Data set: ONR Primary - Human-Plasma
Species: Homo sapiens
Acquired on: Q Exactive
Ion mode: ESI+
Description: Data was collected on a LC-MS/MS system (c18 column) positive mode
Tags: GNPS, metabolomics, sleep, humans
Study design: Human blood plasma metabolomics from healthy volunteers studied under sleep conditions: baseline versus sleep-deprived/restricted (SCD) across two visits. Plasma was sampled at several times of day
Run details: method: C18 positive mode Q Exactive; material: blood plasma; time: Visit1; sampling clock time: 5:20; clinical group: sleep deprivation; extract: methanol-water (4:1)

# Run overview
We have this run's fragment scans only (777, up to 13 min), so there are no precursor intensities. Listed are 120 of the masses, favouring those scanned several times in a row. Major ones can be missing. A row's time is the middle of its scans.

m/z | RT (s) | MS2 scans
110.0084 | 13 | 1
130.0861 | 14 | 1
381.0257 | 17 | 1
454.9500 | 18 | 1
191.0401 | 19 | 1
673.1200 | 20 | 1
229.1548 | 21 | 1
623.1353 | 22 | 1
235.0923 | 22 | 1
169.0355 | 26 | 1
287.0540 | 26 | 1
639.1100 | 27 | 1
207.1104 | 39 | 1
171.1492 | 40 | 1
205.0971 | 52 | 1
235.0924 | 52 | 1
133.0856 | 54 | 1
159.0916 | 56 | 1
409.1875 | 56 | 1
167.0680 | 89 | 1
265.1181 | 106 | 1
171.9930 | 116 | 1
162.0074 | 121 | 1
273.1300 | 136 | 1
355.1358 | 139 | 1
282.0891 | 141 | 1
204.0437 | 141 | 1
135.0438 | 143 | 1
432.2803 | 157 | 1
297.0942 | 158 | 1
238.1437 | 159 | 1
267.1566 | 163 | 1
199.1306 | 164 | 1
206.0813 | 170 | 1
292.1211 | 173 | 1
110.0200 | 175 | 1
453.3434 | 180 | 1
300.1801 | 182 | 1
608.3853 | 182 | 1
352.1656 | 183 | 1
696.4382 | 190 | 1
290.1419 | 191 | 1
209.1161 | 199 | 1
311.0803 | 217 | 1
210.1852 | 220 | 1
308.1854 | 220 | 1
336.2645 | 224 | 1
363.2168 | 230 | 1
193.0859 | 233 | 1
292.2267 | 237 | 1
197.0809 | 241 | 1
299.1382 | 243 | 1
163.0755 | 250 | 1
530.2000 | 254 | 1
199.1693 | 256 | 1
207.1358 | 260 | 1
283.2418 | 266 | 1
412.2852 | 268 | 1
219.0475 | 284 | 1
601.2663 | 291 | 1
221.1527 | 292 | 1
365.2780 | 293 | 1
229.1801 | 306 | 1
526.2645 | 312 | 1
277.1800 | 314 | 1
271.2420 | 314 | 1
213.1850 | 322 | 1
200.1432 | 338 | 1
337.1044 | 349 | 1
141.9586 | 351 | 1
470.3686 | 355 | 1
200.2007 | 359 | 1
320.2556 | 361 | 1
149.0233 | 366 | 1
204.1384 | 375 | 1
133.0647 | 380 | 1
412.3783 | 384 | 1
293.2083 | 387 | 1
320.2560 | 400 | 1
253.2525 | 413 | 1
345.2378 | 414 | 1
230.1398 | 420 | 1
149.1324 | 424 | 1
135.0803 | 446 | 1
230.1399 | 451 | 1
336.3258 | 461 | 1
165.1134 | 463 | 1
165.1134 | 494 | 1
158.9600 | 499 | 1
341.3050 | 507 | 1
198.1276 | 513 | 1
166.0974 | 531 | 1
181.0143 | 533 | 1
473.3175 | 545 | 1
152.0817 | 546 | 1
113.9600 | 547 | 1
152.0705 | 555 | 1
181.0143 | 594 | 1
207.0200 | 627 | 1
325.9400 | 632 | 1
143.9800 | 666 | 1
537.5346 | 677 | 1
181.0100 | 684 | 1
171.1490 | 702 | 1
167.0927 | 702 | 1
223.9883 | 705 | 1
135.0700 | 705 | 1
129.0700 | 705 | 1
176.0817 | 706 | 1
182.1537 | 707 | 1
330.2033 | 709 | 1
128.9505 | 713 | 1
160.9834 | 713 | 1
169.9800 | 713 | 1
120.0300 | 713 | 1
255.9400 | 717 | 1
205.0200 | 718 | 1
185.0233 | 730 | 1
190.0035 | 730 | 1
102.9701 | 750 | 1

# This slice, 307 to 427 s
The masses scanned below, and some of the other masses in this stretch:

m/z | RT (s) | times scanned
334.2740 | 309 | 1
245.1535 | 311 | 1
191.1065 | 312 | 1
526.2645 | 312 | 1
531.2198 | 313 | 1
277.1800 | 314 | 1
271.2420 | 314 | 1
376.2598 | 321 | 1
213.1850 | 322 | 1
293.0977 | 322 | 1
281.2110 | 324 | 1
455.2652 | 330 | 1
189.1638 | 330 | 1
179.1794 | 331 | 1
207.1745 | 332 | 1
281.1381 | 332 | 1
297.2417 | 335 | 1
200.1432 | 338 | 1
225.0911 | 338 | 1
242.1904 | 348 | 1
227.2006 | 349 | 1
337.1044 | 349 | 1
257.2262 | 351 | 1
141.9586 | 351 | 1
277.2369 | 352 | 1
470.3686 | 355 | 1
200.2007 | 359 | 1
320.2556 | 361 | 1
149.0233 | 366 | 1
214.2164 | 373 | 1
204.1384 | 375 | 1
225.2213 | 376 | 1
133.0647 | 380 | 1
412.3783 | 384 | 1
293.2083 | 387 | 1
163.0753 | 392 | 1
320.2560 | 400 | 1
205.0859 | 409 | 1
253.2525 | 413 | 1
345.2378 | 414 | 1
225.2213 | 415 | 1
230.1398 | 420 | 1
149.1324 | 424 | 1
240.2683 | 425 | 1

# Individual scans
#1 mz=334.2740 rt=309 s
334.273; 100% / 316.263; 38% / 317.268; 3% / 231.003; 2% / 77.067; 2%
C21H36NO2+; most likely C21H35NO2 as [M+H]+. No structure assigned.
Chance of each structure for C21H35NO2 [M+H]+: 9% Preubetain H, CC(O)CCCCCCCC1CC(O)C(Cc2ccccc2)N1C | 4% Preubetain I, CCC(O)CCCCCCC1CC(O)C(Cc2ccccc2)N1C | 3% Preubetain K, CCCC(O)CCCCCC1CC(O)C(Cc2ccccc2)N1C | 84% not listed
Peak formulas, by exact mass: 316.263 C21H34NO+ (loss of H2O) | 334.273 C21H36NO2+ precursor

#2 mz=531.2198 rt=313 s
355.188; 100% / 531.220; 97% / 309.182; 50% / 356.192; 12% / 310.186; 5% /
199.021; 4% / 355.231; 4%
C26H36NaO10+; most likely C26H36O10 as [M+Na]+. No structure assigned.
Peak formulas, by exact mass: 309.182 C19H26NaO2+ | 355.188 C20H28NaO4+ (loss of C6H8O6) | 531.220 C26H36NaO10+ precursor

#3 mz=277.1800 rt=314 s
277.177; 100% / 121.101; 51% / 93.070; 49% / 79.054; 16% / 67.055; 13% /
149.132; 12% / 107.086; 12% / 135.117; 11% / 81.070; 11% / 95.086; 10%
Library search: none. Formula candidates: C17H25O3+, score 0.76. Under C17H25O3+: assigned product ions: 149.132 C11H17+, 135.117 C10H15+, 121.101 C9H13+, 107.086 C8H11+, 95.086 C7H11+, 93.070 C7H9+, 81.070 C6H9+, 79.054 C6H7+, 67.055 C5H7+.

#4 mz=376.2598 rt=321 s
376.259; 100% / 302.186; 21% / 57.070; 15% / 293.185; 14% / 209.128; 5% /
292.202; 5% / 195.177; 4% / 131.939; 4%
Likely CC(C)(C)C(=O)Nc1cc(NC(=O)C(C)(C)C)cc(NC(=O)C(C)(C)C)c1 (C21H33N3O3, [M+H]+).
Chance of each structure for C21H33N3O3 [M+H]+: 74% CC(C)(C)C(=O)Nc1cc(NC(=O)C(C)(C)C)cc(NC(=O)C(C)(C)C)c1 | 26% not listed
Peak formulas, by exact mass: 57.070 C4H9+ | 209.128 C11H17N2O2+ (loss of C10H17NO) | 292.202 C16H26N3O2+ (loss of C5H8O) | 293.185 C16H25N2O3+ (loss of C5H9N) | 302.186 C17H24N3O2+ (loss of C4H10O) | 376.259 C21H34N3O3+ precursor

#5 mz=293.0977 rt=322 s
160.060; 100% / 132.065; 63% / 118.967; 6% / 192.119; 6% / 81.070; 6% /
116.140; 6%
Likely EDTA, O=C(O)CN(CCN(CC(=O)O)CC(=O)O)CC(=O)O (C10H16N2O8, [M+H]+). Likely class: Carboxylic acids and derivatives.
Chance of each structure for C10H16N2O8 [M+H]+: 74% EDTA, O=C(O)CN(CCN(CC(=O)O)CC(=O)O)CC(=O)O | 26% not listed
Peak formulas, by exact mass: 81.070 C6H9+ | 132.065 C5H10NO3+ (loss of C5H7NO5) | 160.060 C6H10NO4+ (loss of C4H7NO4)

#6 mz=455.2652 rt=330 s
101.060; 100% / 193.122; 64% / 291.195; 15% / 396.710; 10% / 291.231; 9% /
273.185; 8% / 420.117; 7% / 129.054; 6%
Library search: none. Formula candidates: C24H39O8+, score 0.13. Fragments with one fitting formula: 129.054 C6H9O3+, 101.060 C5H9O2+.

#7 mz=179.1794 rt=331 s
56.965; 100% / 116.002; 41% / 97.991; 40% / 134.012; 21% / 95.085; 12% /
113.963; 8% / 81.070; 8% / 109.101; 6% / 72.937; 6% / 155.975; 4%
Composition C13H23+; not identified further. Some main peaks are unassigned, so the spectrum may be mixed.

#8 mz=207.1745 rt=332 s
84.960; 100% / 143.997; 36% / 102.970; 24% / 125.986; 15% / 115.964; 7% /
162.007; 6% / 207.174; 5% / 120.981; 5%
Tentative composition C14H23O+. This ion alone may not settle the call. Some main peaks are unassigned, so the spectrum may be mixed.

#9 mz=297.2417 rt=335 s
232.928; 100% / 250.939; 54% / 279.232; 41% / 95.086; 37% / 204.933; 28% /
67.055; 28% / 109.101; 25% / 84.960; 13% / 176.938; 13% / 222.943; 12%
Composition C18H33O3+; not identified further. Some main peaks are unassigned, so the spectrum may be mixed.

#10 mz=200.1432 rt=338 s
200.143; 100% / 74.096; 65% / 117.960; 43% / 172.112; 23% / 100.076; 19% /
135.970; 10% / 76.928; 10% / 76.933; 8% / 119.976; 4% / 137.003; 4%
Composition C14H18N+; not identified further. A better scan would help confirm this.

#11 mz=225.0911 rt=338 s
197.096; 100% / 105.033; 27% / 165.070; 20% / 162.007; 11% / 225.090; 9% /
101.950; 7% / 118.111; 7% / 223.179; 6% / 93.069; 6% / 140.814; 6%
Tentatively methyl 2-hydroxy-2,2-diphenylacetate, COC(=O)C(O)(c1ccccc1)c1ccccc1 (C15H14O3, [M+H-H2O]+).
Chance of each structure for C15H14O3 [M+H-H2O]+: 66% methyl 2-hydroxy-2,2-diphenylacetate, COC(=O)C(O)(c1ccccc1)c1ccccc1 | 34% not listed
Peak formulas, by exact mass: 93.069 C7H9+ (loss of C8H4O2) | 105.033 C7H5O+ (loss of C8H8O) | 165.070 C13H9+ (loss of C2H4O2) | 197.096 C14H13O+ (loss of CO) | 225.090 C15H13O2+ precursor

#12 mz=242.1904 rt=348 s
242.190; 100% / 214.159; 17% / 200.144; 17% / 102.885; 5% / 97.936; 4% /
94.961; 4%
C17H24N+; most likely C17H23N as [M+H]+. No structure assigned.
Chance of each structure for C17H23N [M+H]+: 6% C=CCC1NC2(CCCCC2)Cc2ccccc21 | 4% CC=CC(=CCCC)c1cnc(C=CC)c(C)c1 | 90% not listed
Peak formulas, by exact mass: 200.144 C14H18N+ (loss of C3H6) | 214.159 C15H20N+ (loss of C2H4) | 242.190 C17H24N+ precursor

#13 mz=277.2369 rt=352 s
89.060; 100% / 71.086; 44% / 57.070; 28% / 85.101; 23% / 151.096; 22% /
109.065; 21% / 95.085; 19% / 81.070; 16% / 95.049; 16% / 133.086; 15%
Tentatively 2-[2-(2-nonoxyethoxy)ethoxy]ethanol, CCCCCCCCCOCCOCCOCCO (C15H32O4, [M+H]+). Likely class: Organooxygen compounds.
Chance of each structure for C15H32O4 [M+H]+: 64% 2-[2-(2-nonoxyethoxy)ethoxy]ethanol, CCCCCCCCCOCCOCCOCCO | 36% not listed
Peak formulas, by exact mass: 57.070 C4H9+ | 71.086 C5H11+ | 81.070 C6H9+ | 85.101 C6H13+ (loss of C9H20O4) | 95.049 C6H7O+ | 95.085 C7H11+ | 109.065 C7H9O+ | 151.096 C6H15O4+ (loss of C9H18)

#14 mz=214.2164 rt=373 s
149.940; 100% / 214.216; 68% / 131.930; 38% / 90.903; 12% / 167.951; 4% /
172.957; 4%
Reads as inorganic or metal-containing ion.

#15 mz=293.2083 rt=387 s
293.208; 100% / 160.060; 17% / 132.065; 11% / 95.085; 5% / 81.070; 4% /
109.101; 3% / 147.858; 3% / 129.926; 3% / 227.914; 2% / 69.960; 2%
Tentative composition C16H30NaO3+. This ion alone may not settle the call.

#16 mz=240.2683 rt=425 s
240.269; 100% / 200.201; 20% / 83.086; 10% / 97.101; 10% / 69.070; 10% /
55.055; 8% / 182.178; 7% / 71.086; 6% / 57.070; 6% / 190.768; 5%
Composition C16H34N+; not identified further.
Peak formulas, by exact mass: 55.055 C4H7+ (loss of C12H27N) | 57.070 C4H9+ (loss of C12H25N) | 69.070 C5H9+ (loss of C11H25N) | 71.086 C5H11+ (loss of C11H23N) | 83.086 C6H11+ (loss of C10H23N) | 97.101 C7H13+ (loss of C9H21N) | 240.269 C16H34N+ precursor

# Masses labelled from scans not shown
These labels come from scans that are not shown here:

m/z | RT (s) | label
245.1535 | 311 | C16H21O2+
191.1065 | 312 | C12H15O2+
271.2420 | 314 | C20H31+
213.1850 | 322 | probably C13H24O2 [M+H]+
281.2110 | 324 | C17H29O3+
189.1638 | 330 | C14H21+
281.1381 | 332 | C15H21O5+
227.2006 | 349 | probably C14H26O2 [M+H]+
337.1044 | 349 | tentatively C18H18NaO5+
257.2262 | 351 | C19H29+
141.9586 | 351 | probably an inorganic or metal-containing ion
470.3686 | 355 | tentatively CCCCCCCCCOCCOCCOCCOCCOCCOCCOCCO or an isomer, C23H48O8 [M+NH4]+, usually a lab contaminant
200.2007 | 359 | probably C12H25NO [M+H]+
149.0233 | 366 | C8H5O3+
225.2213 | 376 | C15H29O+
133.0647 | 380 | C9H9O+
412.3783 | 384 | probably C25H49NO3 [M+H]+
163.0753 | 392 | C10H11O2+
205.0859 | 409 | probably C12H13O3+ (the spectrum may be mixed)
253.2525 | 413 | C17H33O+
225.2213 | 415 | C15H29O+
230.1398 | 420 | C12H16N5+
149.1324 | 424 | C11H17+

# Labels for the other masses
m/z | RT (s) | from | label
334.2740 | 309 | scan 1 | probably C21H35NO2 [M+H]+
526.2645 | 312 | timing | probably [M+NH4]+ of the molecule that gives 531.2198 (C26H36O10)
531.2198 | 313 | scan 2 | probably C26H36O10 [M+Na]+
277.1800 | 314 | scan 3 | unlabelled
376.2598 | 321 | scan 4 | likely CC(C)(C)C(=O)Nc1cc(NC(=O)C(C)(C)C)cc(NC(=O)C(C)(C)C)c1, C21H33N3O3 [M+H]+, usually a lab contaminant
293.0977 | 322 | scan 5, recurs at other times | likely EDTA, C10H16N2O8 [M+H]+, usually a lab contaminant (perhaps background, or a peak's tail)
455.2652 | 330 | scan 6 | unlabelled
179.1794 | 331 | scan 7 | probably C13H23+ (the spectrum may be mixed)
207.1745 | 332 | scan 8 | tentatively C14H23O+ (the spectrum may be mixed)
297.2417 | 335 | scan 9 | probably C18H33O3+ (the spectrum may be mixed)
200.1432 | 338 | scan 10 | probably C14H18N+
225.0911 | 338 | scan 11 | tentatively methyl 2-hydroxy-2,2-diphenylacetate, C15H14O3 [M+H-H2O]+
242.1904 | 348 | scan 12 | probably C17H23N [M+H]+
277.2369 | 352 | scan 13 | tentatively 2-[2-(2-nonoxyethoxy)ethoxy]ethanol, C15H32O4 [M+H]+, usually a lab contaminant
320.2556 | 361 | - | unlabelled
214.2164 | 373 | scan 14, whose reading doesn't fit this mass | unlabelled
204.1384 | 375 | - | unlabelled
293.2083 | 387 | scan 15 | tentatively C16H30NaO3+
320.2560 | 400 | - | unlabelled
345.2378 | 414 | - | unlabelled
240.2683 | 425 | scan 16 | C16H34N+

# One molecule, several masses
- At 313 s, 2 masses probably come from one molecule, C26H36O10: 531.2198 [M+Na]+ and 526.2645 [M+NH4]+.